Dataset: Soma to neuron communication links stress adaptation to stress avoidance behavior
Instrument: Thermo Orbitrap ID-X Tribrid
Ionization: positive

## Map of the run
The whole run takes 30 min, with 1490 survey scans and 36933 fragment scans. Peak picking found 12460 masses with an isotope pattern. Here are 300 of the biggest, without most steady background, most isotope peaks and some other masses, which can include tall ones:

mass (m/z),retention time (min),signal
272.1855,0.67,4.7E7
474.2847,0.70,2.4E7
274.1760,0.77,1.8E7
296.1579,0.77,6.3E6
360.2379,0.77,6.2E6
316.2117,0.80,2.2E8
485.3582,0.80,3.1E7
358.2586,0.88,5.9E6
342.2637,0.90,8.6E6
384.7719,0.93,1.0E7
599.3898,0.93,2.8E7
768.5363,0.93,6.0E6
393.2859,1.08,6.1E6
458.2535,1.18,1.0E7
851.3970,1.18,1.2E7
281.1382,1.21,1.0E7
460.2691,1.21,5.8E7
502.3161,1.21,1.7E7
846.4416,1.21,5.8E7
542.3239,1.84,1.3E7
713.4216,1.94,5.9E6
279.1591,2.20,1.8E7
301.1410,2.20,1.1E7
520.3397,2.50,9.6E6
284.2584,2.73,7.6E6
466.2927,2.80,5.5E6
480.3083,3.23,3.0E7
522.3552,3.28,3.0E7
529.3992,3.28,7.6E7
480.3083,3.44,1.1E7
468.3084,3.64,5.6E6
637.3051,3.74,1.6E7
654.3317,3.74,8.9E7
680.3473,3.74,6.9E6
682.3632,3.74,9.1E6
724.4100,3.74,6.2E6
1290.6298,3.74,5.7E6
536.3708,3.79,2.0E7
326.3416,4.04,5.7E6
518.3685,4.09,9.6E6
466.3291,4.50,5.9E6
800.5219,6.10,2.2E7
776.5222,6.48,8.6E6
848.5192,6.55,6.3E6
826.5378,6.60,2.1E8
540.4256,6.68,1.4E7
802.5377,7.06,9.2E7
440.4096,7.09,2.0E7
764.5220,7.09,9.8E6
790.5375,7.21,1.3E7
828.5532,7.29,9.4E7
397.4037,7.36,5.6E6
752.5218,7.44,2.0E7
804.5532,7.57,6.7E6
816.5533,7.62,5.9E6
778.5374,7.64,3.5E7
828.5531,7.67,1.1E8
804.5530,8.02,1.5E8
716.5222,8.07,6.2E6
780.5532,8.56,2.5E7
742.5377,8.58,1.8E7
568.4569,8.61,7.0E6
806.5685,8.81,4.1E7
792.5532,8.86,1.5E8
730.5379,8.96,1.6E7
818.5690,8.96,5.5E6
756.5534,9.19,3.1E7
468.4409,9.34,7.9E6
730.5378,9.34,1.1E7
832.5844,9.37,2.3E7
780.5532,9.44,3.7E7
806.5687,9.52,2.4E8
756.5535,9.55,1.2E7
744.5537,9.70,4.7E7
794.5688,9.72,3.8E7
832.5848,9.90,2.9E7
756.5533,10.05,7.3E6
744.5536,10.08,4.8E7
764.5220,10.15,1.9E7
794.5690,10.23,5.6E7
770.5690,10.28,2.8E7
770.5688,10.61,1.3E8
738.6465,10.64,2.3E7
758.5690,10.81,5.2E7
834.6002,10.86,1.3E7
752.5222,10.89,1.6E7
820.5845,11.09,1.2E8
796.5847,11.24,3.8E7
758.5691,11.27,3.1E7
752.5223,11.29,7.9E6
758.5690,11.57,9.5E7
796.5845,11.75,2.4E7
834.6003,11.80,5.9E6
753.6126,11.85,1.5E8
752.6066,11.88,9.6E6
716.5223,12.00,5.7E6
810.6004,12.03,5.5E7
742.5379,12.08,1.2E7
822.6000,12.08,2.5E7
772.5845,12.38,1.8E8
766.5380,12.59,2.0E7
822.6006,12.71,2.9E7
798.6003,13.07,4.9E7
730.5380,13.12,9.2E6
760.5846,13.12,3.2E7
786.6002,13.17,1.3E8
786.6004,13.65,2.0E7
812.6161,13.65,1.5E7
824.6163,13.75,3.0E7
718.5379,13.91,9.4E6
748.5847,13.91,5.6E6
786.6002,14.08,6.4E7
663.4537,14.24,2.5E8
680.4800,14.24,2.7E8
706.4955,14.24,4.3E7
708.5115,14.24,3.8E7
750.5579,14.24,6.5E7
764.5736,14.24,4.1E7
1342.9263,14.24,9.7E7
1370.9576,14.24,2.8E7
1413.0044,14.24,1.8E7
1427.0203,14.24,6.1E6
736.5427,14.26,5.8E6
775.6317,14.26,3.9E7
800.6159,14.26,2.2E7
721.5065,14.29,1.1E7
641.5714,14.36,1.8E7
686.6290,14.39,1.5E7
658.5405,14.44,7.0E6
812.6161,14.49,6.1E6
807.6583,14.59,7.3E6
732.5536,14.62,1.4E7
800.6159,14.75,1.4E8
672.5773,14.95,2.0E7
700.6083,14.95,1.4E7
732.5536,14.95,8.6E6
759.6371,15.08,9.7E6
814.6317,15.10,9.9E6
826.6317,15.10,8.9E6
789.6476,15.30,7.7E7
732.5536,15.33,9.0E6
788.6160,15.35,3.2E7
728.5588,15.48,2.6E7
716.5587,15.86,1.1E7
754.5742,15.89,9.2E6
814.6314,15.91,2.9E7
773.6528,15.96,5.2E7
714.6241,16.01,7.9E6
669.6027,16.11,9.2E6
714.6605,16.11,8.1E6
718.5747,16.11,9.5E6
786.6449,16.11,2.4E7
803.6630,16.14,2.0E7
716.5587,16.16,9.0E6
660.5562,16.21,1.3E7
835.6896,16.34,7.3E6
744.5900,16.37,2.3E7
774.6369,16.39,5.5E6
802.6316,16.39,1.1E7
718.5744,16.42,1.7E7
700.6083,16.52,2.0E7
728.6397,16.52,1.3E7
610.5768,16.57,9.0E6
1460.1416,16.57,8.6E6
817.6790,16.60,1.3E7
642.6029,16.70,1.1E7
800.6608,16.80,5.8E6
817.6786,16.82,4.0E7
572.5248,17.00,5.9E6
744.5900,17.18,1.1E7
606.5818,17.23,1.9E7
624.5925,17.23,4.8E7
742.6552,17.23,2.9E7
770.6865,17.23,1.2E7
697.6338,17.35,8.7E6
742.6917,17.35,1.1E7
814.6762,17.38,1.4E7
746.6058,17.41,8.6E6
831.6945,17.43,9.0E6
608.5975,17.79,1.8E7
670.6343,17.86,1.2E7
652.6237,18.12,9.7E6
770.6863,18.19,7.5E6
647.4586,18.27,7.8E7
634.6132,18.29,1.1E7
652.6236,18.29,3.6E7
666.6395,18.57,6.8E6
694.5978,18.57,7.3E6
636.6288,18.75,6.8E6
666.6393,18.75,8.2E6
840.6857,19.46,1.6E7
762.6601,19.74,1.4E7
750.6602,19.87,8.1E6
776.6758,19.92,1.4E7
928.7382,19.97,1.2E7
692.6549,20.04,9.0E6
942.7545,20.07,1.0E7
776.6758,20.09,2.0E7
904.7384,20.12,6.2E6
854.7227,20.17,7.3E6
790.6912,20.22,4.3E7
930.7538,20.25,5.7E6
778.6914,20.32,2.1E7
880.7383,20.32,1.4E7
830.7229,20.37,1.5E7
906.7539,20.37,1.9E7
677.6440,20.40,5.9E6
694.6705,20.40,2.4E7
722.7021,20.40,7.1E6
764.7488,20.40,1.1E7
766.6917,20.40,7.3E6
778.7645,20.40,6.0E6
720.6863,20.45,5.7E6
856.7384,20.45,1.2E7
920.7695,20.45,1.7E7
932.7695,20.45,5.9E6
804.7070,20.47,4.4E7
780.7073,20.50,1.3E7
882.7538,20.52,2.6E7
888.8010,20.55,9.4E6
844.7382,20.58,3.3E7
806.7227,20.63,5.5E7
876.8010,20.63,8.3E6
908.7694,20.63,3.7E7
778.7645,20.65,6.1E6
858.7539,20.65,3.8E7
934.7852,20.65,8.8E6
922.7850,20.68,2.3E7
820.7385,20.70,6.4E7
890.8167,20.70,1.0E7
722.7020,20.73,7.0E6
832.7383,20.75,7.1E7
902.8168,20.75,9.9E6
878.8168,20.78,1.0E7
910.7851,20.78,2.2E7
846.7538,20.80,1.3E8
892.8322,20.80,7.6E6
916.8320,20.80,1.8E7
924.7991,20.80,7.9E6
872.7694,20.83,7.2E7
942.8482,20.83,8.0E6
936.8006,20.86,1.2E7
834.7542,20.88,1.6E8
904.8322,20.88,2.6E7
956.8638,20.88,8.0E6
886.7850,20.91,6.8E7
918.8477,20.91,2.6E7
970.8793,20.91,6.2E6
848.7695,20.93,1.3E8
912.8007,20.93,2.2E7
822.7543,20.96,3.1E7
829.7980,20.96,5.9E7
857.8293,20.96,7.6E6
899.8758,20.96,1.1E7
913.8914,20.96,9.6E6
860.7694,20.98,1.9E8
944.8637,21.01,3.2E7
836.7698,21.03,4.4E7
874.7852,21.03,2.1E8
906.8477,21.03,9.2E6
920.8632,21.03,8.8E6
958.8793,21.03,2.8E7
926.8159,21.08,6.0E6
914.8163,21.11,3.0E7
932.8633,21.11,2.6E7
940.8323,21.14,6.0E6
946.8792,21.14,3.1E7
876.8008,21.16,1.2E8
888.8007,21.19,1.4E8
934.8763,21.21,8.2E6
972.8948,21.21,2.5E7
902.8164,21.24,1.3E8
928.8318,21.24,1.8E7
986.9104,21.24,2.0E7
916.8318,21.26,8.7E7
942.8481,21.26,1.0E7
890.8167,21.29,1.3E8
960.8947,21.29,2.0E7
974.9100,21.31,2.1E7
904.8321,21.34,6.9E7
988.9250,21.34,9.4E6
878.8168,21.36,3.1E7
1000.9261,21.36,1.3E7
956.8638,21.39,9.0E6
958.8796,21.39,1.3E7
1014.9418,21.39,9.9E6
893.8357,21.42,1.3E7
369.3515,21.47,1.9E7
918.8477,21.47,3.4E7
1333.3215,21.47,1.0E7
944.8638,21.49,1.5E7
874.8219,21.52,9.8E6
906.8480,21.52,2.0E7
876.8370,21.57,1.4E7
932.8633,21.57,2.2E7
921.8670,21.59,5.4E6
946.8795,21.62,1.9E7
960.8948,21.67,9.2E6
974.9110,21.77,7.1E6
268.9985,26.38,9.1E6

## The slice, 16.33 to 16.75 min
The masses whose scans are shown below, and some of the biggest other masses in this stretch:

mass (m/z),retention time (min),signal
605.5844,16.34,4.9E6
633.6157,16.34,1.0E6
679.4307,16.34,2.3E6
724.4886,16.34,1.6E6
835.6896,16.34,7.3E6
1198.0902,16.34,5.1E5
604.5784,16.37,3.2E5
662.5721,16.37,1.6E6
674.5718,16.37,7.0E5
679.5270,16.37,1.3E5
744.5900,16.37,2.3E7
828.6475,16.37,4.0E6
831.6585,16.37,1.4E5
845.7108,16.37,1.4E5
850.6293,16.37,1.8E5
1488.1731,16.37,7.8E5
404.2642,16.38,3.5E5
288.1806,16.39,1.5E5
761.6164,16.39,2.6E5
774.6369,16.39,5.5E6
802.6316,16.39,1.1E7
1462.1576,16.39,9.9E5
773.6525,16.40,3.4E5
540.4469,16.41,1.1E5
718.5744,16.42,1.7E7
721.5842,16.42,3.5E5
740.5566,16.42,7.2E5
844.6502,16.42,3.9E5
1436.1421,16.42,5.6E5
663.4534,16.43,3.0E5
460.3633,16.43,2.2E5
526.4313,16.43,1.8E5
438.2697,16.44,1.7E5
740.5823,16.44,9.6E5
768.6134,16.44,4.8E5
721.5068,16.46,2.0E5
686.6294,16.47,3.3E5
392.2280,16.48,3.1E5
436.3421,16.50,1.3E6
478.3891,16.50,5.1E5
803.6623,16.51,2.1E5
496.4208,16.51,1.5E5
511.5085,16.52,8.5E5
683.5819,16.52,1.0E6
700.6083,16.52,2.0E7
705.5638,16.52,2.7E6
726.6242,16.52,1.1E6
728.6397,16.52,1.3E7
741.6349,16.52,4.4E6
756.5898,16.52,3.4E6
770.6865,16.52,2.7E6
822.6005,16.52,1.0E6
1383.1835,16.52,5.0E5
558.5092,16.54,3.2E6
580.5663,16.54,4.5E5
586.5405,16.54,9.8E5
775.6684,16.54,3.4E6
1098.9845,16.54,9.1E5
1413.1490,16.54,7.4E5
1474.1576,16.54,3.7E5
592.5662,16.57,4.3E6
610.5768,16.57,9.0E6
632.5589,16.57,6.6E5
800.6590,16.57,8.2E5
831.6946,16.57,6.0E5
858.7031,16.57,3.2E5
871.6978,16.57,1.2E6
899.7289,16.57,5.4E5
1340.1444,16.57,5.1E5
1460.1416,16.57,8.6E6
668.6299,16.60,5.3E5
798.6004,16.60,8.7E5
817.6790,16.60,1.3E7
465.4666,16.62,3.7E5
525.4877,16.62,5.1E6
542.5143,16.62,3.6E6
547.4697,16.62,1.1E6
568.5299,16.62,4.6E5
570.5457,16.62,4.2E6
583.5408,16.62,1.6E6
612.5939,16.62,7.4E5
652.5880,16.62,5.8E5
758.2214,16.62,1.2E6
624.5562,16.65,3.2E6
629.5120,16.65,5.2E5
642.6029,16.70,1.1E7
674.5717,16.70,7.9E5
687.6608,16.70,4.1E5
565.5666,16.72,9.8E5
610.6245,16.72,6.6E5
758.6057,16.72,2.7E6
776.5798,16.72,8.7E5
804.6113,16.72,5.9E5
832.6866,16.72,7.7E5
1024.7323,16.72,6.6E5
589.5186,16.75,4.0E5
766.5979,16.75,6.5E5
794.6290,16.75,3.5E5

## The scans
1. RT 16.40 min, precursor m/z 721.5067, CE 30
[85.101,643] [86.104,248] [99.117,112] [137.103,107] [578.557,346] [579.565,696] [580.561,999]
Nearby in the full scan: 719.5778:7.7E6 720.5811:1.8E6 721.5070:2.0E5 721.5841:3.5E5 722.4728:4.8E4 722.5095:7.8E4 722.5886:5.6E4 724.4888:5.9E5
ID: Ion formula probably C44H70N2O4P+. This ion alone may not settle the call. Much of the strong signal is not assigned to this ion. The spectrum may be mixed.

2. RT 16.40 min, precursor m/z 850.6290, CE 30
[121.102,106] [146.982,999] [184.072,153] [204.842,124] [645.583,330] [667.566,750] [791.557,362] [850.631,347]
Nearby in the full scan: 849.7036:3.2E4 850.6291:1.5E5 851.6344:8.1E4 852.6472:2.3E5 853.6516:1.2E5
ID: Ion formula probably C47H90NNaO8P+.
Peak formulas, by exact mass: 146.982 C2H5NaO4P+ | 645.583 C45H75NO+• | 667.566 C44H75O4+ | 791.557 C44H81NaO8P+ loss of C3H9N | 850.631 C47H90NNaO8P+ precursor

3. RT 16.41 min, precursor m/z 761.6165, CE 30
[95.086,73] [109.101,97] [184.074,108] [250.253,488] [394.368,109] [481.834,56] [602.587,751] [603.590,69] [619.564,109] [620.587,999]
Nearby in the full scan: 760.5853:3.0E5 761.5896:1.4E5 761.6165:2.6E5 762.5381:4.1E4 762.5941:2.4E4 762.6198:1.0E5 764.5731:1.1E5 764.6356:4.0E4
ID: A weak lead: PE-Cer 40:1;O3, C42H85N2O7P, [M+H]+. Confidence 0.57.
Peak formulas, by exact mass: 95.086 C7H11+ | 109.101 C8H13+ | 184.074 C5H15NO4P+ | 250.253 C17H32N+ | 394.368 C25H48NO2+ | 602.587 C40H76NO2+ | 619.564 C40H75O4+

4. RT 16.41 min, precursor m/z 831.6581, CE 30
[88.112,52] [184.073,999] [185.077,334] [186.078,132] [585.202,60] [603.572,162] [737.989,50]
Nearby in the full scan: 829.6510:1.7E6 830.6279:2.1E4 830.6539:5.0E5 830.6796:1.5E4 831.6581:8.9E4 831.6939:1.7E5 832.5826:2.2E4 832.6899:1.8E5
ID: Ion formula probably C46H92N2O8P+. Confidence 0.57. The spectrum may be mixed.
Peak formulas, by exact mass: 88.112 C5H14N+ | 184.073 C5H15NO4P+

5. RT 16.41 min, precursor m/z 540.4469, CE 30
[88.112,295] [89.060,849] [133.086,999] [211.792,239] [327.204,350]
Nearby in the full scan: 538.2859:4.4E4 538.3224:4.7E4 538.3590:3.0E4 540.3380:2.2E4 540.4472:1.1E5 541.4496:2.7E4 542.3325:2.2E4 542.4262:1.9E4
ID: Ion formula probably C28H62NO8+. Confidence 0.72.

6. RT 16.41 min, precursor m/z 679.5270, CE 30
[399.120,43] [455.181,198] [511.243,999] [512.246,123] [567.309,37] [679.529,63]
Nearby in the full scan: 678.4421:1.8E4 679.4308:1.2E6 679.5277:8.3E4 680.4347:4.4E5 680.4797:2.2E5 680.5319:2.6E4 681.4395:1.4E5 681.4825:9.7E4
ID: The ion is C42H72NaO5+. This ion alone may not settle the call. Much of the strong signal is not assigned to this ion. The spectrum may be mixed.

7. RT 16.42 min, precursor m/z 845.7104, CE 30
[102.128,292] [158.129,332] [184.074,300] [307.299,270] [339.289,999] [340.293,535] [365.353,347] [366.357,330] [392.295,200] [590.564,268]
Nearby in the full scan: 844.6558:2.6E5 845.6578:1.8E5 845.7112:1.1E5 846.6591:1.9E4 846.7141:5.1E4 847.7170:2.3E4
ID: A weak lead: PC O-40:2, C48H94NO7P, [M+NH4]+. Confidence 0.67. The spectrum may be mixed.
Peak formulas, by exact mass: 102.128 C6H16N+ | 307.299 C21H39O+ | 339.289 C21H39O3+ | 392.295 C27H38NO+ | 590.564 C35H77NO3P+

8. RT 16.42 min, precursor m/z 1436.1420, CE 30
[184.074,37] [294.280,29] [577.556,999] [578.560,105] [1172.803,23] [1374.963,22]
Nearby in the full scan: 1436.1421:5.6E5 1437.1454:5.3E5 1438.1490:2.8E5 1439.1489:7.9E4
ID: Ion formula probably C80H161N2O14P2+. This ion alone may not settle the call. Much of the strong signal is not assigned to this ion.

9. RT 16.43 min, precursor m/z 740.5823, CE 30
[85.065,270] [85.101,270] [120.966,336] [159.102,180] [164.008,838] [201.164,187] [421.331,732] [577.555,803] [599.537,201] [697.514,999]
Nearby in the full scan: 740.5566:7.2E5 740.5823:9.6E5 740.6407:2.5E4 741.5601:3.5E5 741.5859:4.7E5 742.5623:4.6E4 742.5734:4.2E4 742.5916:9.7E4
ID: Small ions: 85.101 C6H13+, 85.065 C5H9O+.

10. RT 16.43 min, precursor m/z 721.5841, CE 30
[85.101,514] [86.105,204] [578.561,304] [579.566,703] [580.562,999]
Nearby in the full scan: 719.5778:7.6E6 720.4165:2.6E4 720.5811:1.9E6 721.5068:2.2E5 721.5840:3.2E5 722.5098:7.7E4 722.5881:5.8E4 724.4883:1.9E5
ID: The ion is C39H82N2O7P+. This ion alone may not settle the call.

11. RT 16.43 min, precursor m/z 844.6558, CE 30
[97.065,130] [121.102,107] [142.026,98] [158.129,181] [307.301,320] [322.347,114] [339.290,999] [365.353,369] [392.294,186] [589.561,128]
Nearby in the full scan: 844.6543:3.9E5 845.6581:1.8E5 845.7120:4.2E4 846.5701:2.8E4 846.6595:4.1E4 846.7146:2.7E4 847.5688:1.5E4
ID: Small ions: 158.129 C7H16N3O+, 97.065 C6H9O+.

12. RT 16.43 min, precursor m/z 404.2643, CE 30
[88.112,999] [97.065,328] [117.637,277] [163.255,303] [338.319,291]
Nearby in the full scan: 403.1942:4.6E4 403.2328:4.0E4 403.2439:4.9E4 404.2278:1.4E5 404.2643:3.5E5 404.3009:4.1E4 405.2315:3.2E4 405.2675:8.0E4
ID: Ion formula probably C20H38NO7+. A better scan would help confirm this. Confidence 0.86.
Peak formulas, by exact mass: 88.112 C5H14N+ | 97.065 C6H9O+

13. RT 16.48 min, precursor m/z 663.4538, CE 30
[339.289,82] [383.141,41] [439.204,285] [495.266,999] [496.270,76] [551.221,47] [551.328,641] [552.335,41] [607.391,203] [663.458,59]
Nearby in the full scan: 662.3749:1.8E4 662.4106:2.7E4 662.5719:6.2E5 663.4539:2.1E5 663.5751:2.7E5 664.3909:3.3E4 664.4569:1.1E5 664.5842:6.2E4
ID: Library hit: Tris(2,4-di-tert-butylphenyl)phosphate; C42H63O4P; [M+H]+; CC(C)(C)c1ccc(OP(=O)(Oc2ccc(C(C)(C)C)cc2C(C)(C)C)Oc2ccc(C(C)(C)C)cc2C(C)(C)C)c(C(C)(C)C)c1.
Peak formulas, by exact mass: 383.141 C22H24O4P+ | 439.204 C26H32O4P+ | 495.266 C30H40O4P+ | 551.328 C34H48O4P+ | 607.391 C38H56O4P+ loss of C4H8 | 663.458 C42H64O4P+ precursor

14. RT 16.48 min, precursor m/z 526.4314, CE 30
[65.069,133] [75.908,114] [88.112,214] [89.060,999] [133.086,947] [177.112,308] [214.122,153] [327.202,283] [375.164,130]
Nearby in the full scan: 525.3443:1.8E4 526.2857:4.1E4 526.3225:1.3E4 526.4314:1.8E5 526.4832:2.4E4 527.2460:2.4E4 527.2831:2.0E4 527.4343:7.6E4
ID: The ion is C27H60NO8+. Confidence 0.99.

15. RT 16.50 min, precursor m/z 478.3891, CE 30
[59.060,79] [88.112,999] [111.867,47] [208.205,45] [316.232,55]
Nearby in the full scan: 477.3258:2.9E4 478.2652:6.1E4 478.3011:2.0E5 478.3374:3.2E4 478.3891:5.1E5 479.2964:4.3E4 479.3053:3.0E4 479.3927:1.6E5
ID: The ion is C29H52NO4+. Confidence 0.93.
Peak formulas, by exact mass: 88.112 C5H14N+ | 208.205 C14H26N+

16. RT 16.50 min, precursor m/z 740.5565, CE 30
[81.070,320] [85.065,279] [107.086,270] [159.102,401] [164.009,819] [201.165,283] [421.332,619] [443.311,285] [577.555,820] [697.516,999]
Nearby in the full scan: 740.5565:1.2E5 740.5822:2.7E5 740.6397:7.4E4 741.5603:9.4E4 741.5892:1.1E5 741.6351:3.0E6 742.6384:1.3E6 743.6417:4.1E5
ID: The ion is C40H80NNaO7P+. Confidence 0.91. The spectrum may be mixed.
Peak formulas, by exact mass: 81.070 C6H9+ | 85.065 C5H9O+ | 107.086 C8H11+ | 159.102 C8H15O3+ | 164.009 C2H8NNaO4P+ | 577.555 C38H73O3+

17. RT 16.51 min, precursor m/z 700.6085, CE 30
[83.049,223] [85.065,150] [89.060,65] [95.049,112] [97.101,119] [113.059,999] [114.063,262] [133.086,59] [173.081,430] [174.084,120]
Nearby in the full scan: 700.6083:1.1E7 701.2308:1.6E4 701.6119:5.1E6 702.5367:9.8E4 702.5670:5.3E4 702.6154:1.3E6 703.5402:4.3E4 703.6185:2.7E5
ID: The ion is C41H82NO7+. Confidence 0.95.
Peak formulas, by exact mass: 83.049 C5H7O+ | 85.065 C5H9O+ | 95.049 C6H7O+ | 97.101 C7H13+ | 113.059 C6H9O2+ | 173.081 C8H13O4+

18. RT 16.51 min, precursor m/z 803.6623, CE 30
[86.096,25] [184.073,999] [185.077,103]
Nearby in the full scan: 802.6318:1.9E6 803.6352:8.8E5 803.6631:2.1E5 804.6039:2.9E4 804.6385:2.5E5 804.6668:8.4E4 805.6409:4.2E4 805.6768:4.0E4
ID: Ion formula probably C45H92N2O7P+. Confidence 0.72. The spectrum may be mixed.
Peak formulas, by exact mass: 184.073 C5H15NO4P+

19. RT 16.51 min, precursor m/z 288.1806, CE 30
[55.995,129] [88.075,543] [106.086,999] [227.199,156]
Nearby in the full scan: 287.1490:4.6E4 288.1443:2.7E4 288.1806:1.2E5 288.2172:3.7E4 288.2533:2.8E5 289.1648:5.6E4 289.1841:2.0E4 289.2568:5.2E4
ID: Ion formula probably C14H26NO5+. This ion alone may not settle the call. Confidence 0.84. The spectrum may be mixed.
Peak formulas, by exact mass: 88.075 C4H10NO+ | 106.086 C4H12NO2+

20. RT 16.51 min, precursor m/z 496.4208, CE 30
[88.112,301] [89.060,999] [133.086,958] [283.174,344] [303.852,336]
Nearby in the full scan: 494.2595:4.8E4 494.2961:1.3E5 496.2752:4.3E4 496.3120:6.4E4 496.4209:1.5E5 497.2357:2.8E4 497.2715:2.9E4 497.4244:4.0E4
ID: Ion formula probably C26H58NO7+. Confidence 0.65.
Peak formulas, by exact mass: 283.174 C12H27O7+

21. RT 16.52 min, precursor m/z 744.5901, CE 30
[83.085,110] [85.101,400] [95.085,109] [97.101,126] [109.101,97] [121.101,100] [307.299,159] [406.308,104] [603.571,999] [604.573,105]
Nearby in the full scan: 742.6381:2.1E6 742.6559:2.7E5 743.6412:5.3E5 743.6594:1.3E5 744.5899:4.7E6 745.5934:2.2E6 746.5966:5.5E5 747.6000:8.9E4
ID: Ion formula probably C42H83NO7P+.
Peak formulas, by exact mass: 83.085 C6H11+ | 85.101 C6H13+ | 95.085 C7H11+ | 97.101 C7H13+ | 109.101 C8H13+ | 121.101 C9H13+ | 307.299 C21H39O+ | 406.308 C21H45NO4P+ | 603.571 C40H75O3+

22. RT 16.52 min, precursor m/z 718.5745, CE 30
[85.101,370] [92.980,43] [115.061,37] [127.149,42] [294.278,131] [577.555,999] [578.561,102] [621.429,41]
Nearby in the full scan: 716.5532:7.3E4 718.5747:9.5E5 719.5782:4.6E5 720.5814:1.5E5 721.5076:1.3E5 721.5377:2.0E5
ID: Likely formula C40H80NO7P ([M+H]+, ion C40H81NO7P+). Confidence 0.96.
Peak formulas, by exact mass: 85.101 C6H13+ | 127.149 C9H19+ | 294.278 C19H36NO+ | 577.555 C38H73O3+

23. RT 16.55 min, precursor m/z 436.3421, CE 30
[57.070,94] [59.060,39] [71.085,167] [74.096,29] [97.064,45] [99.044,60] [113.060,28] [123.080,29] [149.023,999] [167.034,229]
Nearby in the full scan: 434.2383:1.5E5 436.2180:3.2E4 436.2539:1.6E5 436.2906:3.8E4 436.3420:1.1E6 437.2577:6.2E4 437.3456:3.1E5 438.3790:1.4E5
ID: Likely formula C26H42O4 ([M+NH4]+, ion C26H46NO4+). Confidence 0.97.
Peak formulas, by exact mass: 57.070 C4H9+ | 71.085 C5H11+ | 97.064 C6H9O+ | 99.044 C5H7O2+ | 149.023 C8H5O3+ | 167.034 C8H7O4+

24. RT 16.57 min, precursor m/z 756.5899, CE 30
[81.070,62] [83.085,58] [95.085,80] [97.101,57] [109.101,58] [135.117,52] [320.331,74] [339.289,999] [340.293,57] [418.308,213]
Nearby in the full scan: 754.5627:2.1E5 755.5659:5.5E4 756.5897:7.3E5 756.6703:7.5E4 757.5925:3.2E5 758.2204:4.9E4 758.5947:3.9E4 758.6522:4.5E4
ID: [M+H]+ of PE O-38:3, C43H82NO7P. Confidence 0.98.
Peak formulas, by exact mass: 81.070 C6H9+ | 83.085 C6H11+ | 95.085 C7H11+ | 97.101 C7H13+ | 109.101 C8H13+ | 135.117 C10H15+ | 320.331 C22H42N+ | 339.289 C21H39O3+ | 418.308 C22H45NO4P+

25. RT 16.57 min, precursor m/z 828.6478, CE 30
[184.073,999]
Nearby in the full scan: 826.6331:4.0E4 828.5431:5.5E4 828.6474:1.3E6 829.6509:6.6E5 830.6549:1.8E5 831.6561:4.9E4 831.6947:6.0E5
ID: Likely formula C47H90NO8P ([M+H]+, ion C47H91NO8P+). Confidence 0.72.
Peak formulas, by exact mass: 184.073 C5H15NO4P+

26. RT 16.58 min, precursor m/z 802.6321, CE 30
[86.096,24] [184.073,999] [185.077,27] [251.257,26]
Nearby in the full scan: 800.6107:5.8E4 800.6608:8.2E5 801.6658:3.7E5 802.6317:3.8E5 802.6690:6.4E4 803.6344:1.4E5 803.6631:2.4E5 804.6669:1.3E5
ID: Fragments are those of a phosphatidylcholine. Mass fits PC 37:1, C45H88NO8P, as [M+H]+.
Peak formulas, by exact mass: 184.073 C5H15NO4P+

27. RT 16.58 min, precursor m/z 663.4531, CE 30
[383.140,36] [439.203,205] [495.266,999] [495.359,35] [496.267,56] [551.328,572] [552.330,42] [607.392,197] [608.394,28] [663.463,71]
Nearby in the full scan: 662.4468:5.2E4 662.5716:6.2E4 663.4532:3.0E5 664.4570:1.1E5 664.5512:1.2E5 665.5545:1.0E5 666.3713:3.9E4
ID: Tris(2,4-di-tert-butylphenyl)phosphate, C42H63O4P, [M+H]+, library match (level 2). SMILES CC(C)(C)c1cc(C(C)(C)C)ccc1OP(=O)(Oc1ccc(C(C)(C)C)cc1C(C)(C)C)Oc1ccc(C(C)(C)C)cc1C(C)(C)C.
Peak formulas, by exact mass: 383.140 C22H24O4P+ | 439.203 C26H32O4P+ | 495.266 C30H40O4P+ | 551.328 C34H48O4P+ | 607.392 C38H56O4P+ loss of C4H8

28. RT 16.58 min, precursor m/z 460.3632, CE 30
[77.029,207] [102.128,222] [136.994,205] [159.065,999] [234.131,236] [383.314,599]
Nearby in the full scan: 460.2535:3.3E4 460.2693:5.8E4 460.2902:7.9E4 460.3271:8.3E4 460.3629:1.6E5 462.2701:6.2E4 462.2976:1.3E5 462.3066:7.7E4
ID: Ion formula probably C25H50NO6+. Confidence 0.75. The spectrum may be mixed.
Peak formulas, by exact mass: 159.065 C7H11O4+ | 383.314 C23H43O4+ loss of C2H7NO2

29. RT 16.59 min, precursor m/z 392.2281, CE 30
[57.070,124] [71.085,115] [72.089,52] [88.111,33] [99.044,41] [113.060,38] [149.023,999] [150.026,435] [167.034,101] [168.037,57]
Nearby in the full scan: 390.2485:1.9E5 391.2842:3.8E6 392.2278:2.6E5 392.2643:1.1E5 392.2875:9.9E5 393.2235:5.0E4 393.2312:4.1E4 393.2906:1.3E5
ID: Ion formula probably C18H34NO8+. This spectrum alone may not be enough to confirm it. Confidence 0.73. The spectrum may be mixed.
Peak formulas, by exact mass: 57.070 C4H9+ | 71.085 C5H11+ | 99.044 C5H7O2+ | 149.023 C8H5O3+ | 167.034 C8H7O4+

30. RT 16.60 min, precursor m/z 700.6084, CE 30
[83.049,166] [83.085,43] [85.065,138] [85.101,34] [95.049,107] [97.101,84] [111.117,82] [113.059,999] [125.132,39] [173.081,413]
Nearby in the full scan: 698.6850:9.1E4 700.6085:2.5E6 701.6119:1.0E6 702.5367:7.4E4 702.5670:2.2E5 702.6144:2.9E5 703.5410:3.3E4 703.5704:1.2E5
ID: The ion is C41H82NO7+. Confidence 0.95.
Peak formulas, by exact mass: 83.049 C5H7O+ | 83.085 C6H11+ | 85.065 C5H9O+ | 95.049 C6H7O+ | 97.101 C7H13+ | 111.117 C8H15+ | 113.059 C6H9O2+ | 173.081 C8H13O4+

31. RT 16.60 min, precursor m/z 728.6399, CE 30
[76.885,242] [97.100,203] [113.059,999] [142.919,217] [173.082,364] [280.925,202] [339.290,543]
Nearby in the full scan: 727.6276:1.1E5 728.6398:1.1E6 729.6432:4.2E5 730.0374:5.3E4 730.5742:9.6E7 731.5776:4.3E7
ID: Ion formula probably C43H86NO7+. A better scan would help confirm this. Confidence 0.79.
Peak formulas, by exact mass: 113.059 C6H9O2+ | 339.290 C21H39O3+

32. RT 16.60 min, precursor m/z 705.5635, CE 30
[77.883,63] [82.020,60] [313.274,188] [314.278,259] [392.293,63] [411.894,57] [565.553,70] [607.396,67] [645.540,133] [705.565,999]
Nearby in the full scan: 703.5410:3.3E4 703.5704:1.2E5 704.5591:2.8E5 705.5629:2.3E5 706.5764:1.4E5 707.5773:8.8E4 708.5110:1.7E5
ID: Appears at about the same time as scan 17, and together they fit one molecule, C41H78O7, as [M+NH4]+ there and [M+Na]+ here. Without that clue: Ion formula probably C39H79NO7P+. What was isolated is the M+1 isotope of that ion.

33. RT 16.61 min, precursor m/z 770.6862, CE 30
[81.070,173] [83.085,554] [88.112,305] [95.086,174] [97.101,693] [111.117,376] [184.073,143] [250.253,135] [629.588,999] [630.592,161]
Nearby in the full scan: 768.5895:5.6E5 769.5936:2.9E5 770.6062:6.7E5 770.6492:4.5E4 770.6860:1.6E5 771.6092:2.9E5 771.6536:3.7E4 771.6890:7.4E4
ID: Small ions: 111.117 C8H15+, 97.101 C7H13+, 95.086 C7H11+, 88.112 C5H14N+, 83.085 C6H11+, 81.070 C6H9+. The spectrum may be mixed.

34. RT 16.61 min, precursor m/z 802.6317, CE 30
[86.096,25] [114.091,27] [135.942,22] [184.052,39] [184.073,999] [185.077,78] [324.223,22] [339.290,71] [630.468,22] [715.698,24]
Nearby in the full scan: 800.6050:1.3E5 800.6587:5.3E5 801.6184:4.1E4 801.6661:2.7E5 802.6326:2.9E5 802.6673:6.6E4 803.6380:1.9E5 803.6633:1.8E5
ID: Lipid: PC 37:1 (C45H88NO8P, [M+H]+). Sum composition; the individual chains are not resolved.
Peak formulas, by exact mass: 184.073 C5H15NO4P+

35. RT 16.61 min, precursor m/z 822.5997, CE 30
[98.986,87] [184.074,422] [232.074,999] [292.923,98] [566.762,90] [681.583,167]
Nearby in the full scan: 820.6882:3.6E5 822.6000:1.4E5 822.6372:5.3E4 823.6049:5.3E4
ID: Ion formula probably C47H85NO8P+. A better scan would help confirm this. Confidence 0.81.
Peak formulas, by exact mass: 232.074 C9H15NO4P+

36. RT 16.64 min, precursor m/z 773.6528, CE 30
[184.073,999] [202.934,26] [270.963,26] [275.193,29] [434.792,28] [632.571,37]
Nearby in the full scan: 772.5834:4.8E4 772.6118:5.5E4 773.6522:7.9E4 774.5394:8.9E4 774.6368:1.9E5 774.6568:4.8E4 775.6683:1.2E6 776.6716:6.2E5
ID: [M+H]+ of SM 39:1;O2, C44H89N2O6P (rule-based lipid annotation).
Peak formulas, by exact mass: 184.073 C5H15NO4P+

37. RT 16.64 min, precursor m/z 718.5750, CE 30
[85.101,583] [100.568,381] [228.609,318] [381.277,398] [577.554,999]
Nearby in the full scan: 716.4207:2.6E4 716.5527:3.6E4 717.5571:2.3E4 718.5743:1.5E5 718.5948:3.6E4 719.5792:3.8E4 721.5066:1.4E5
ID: Ion formula probably C40H81NO7P+. Confidence 0.72.
Peak formulas, by exact mass: 85.101 C6H13+ | 381.277 C19H42O5P+ | 577.554 C38H73O3+

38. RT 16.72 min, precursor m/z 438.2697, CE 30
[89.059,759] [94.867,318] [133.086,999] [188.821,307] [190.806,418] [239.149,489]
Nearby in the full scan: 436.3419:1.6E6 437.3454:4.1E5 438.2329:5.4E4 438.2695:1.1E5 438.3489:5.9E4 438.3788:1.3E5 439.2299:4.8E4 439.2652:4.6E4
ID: Ion formula probably C20H40NO9+. This spectrum alone may not be enough to confirm it. Confidence 0.76. The spectrum may be mixed.
Peak formulas, by exact mass: 89.059 C4H9O2+ | 133.086 C6H13O3+ | 239.149 C10H23O6+

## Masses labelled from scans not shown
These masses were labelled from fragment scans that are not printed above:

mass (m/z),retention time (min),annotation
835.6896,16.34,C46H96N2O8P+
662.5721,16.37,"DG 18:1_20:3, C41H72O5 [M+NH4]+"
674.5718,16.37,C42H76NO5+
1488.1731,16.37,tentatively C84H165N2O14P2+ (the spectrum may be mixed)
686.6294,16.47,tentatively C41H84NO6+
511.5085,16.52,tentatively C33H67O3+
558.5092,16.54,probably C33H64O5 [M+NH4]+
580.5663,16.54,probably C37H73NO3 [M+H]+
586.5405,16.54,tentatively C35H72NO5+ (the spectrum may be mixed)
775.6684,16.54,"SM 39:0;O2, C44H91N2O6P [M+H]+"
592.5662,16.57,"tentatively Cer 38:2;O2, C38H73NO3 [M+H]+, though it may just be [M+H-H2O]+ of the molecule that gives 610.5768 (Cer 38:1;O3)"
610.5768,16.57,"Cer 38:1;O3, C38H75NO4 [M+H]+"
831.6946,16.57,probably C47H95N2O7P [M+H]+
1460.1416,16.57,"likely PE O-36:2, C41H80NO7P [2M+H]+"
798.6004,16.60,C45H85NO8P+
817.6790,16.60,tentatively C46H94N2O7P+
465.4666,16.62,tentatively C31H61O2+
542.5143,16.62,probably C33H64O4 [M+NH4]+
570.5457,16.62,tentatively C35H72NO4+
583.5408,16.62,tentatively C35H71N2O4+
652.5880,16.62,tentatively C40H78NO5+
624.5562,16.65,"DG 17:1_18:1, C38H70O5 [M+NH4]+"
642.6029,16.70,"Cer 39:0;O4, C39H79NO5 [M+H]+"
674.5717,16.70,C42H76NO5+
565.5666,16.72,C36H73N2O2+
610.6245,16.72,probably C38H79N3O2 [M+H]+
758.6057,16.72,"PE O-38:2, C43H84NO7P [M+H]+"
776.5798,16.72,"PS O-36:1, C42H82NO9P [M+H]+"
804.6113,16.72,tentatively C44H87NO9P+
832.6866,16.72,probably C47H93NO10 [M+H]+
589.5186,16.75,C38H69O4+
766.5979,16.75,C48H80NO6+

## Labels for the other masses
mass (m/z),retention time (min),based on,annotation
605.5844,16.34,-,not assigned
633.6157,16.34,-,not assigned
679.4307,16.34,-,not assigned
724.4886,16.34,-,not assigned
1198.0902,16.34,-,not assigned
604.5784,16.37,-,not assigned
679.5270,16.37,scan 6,probably C42H72NaO5+ (the spectrum may be mixed)
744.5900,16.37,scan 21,tentatively C42H83NO7P+
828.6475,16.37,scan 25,probably C47H90NO8P [M+H]+
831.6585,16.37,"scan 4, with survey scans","probably an isotope peak of 828.6475, and not the ion that its scan alone suggests"
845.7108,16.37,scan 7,"tentatively PC O-40:2, C48H94NO7P [M+NH4]+ (the spectrum may be mixed)"
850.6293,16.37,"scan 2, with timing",probably [M+Na]+ of the molecule that gives 828.6475 (C47H90NO8P)
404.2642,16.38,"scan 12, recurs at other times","tentatively C20H38NO7+ (perhaps background, or a peak's tail)"
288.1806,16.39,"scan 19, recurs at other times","tentatively C14H26NO5+ (the spectrum may be mixed) (perhaps background, or a peak's tail)"
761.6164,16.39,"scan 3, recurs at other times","tentatively PE-Cer 40:1;O3, C42H85N2O7P [M+H]+ (perhaps background, or a peak's tail)"
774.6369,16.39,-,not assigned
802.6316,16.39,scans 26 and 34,"PC 37:1, C45H88NO8P [M+H]+"
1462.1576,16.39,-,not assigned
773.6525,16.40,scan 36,"SM 39:1;O2, C44H89N2O6P [M+H]+"
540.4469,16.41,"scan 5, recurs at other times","tentatively C28H62NO8+ (perhaps background, or a peak's tail)"
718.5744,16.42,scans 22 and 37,probably C40H80NO7P [M+H]+
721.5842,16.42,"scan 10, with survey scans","probably an isotope peak of 718.5744, and not the ion that its scan alone suggests"
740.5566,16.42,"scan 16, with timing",probably [M+Na]+ of the molecule that gives 718.5744 (C40H80NO7P)
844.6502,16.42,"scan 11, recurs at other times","not assigned (perhaps background, or a peak's tail)"
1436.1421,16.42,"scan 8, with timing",probably [2M+H]+ of the molecule that gives 718.5744 (C40H80NO7P)
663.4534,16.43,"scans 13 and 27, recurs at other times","putatively Tris(2,4-di-tert-butylphenyl)phosphate, C42H63O4P [M+H]+, usually a lab contaminant (perhaps background, or a peak's tail)"
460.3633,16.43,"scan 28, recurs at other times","tentatively C25H50NO6+ (the spectrum may be mixed) (perhaps background, or a peak's tail)"
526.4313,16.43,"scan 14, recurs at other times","C27H60NO8+ (perhaps background, or a peak's tail)"
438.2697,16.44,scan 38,tentatively C20H40NO9+ (the spectrum may be mixed)
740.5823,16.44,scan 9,not assigned
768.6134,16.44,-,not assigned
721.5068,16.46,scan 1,tentatively C44H70N2O4P+ (the spectrum may be mixed)
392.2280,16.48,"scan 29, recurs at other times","tentatively C18H34NO8+ (the spectrum may be mixed) (perhaps background, or a peak's tail)"
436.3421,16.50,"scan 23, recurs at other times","probably C26H42O4 [M+NH4]+ (perhaps background, or a peak's tail)"
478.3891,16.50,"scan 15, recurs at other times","C29H52NO4+ (perhaps background, or a peak's tail)"
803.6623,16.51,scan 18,tentatively C45H92N2O7P+ (the spectrum may be mixed)
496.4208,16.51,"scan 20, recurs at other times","tentatively C26H58NO7+ (perhaps background, or a peak's tail)"
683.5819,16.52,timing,probably [M+H]+ of the molecule that gives 700.6083 (C41H78O7)
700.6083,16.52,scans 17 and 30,"C41H82NO7+, which with 683.5819, 705.5638 and 1383.1835 fits [M+NH4]+ of C41H78O7"
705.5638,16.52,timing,probably [M+Na]+ of the molecule that gives 700.6083 (C41H78O7)
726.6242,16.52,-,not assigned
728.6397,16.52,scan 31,tentatively C43H86NO7+
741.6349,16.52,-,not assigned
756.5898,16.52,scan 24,"PE O-38:3, C43H82NO7P [M+H]+"
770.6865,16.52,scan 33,not assigned
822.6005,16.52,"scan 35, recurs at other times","tentatively C47H85NO8P+ (perhaps background, or a peak's tail)"
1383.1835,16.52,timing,probably [2M+NH4]+ of the molecule that gives 700.6083 (C41H78O7)
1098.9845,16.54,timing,probably [2M+NH4]+ of the molecule that gives 558.5092 (C33H64O5)
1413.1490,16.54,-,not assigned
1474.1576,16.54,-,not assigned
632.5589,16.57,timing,probably [M+Na]+ of the molecule that gives 610.5768 (Cer 38:1;O3)
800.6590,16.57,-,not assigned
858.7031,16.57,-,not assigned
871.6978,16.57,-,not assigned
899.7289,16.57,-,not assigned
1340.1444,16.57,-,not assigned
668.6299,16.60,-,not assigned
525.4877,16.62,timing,probably [M+H]+ of the molecule that gives 542.5143 (C33H64O4)
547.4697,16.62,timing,probably [M+Na]+ of the molecule that gives 542.5143 (C33H64O4)
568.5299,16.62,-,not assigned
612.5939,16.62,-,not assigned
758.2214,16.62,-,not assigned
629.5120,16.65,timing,probably [M+Na]+ of the molecule that gives 624.5562 (DG 17:1_18:1)
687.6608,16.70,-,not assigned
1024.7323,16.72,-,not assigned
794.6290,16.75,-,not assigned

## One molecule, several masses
- At 16.37 min, 2 masses probably come from one molecule, C47H90NO8P: 828.6475 [M+H]+ and 850.6293 [M+Na]+.
- At 16.42 min, 3 masses probably come from one molecule, C40H80NO7P: 718.5744 [M+H]+, 740.5566 [M+Na]+ and 1436.1421 [2M+H]+.
- At 16.52 min, 4 masses probably come from one molecule, C41H78O7: 700.6083 [M+NH4]+, 683.5819 [M+H]+, 705.5638 [M+Na]+ and 1383.1835 [2M+NH4]+.
- At 16.54 min, 2 masses probably come from one molecule, C33H64O5: 558.5092 [M+NH4]+ and 1098.9845 [2M+NH4]+.
- At 16.57 min, 2 masses probably come from one molecule, Cer 38:1;O3 (C38H75NO4): 610.5768 [M+H]+ and 632.5589 [M+Na]+.
- At 16.62 min, 3 masses probably come from one molecule, C33H64O4: 542.5143 [M+NH4]+, 525.4877 [M+H]+ and 547.4697 [M+Na]+.
- At 16.65 min, 2 masses probably come from one molecule, DG 17:1_18:1 (C38H70O5): 624.5562 [M+NH4]+ and 629.5120 [M+Na]+.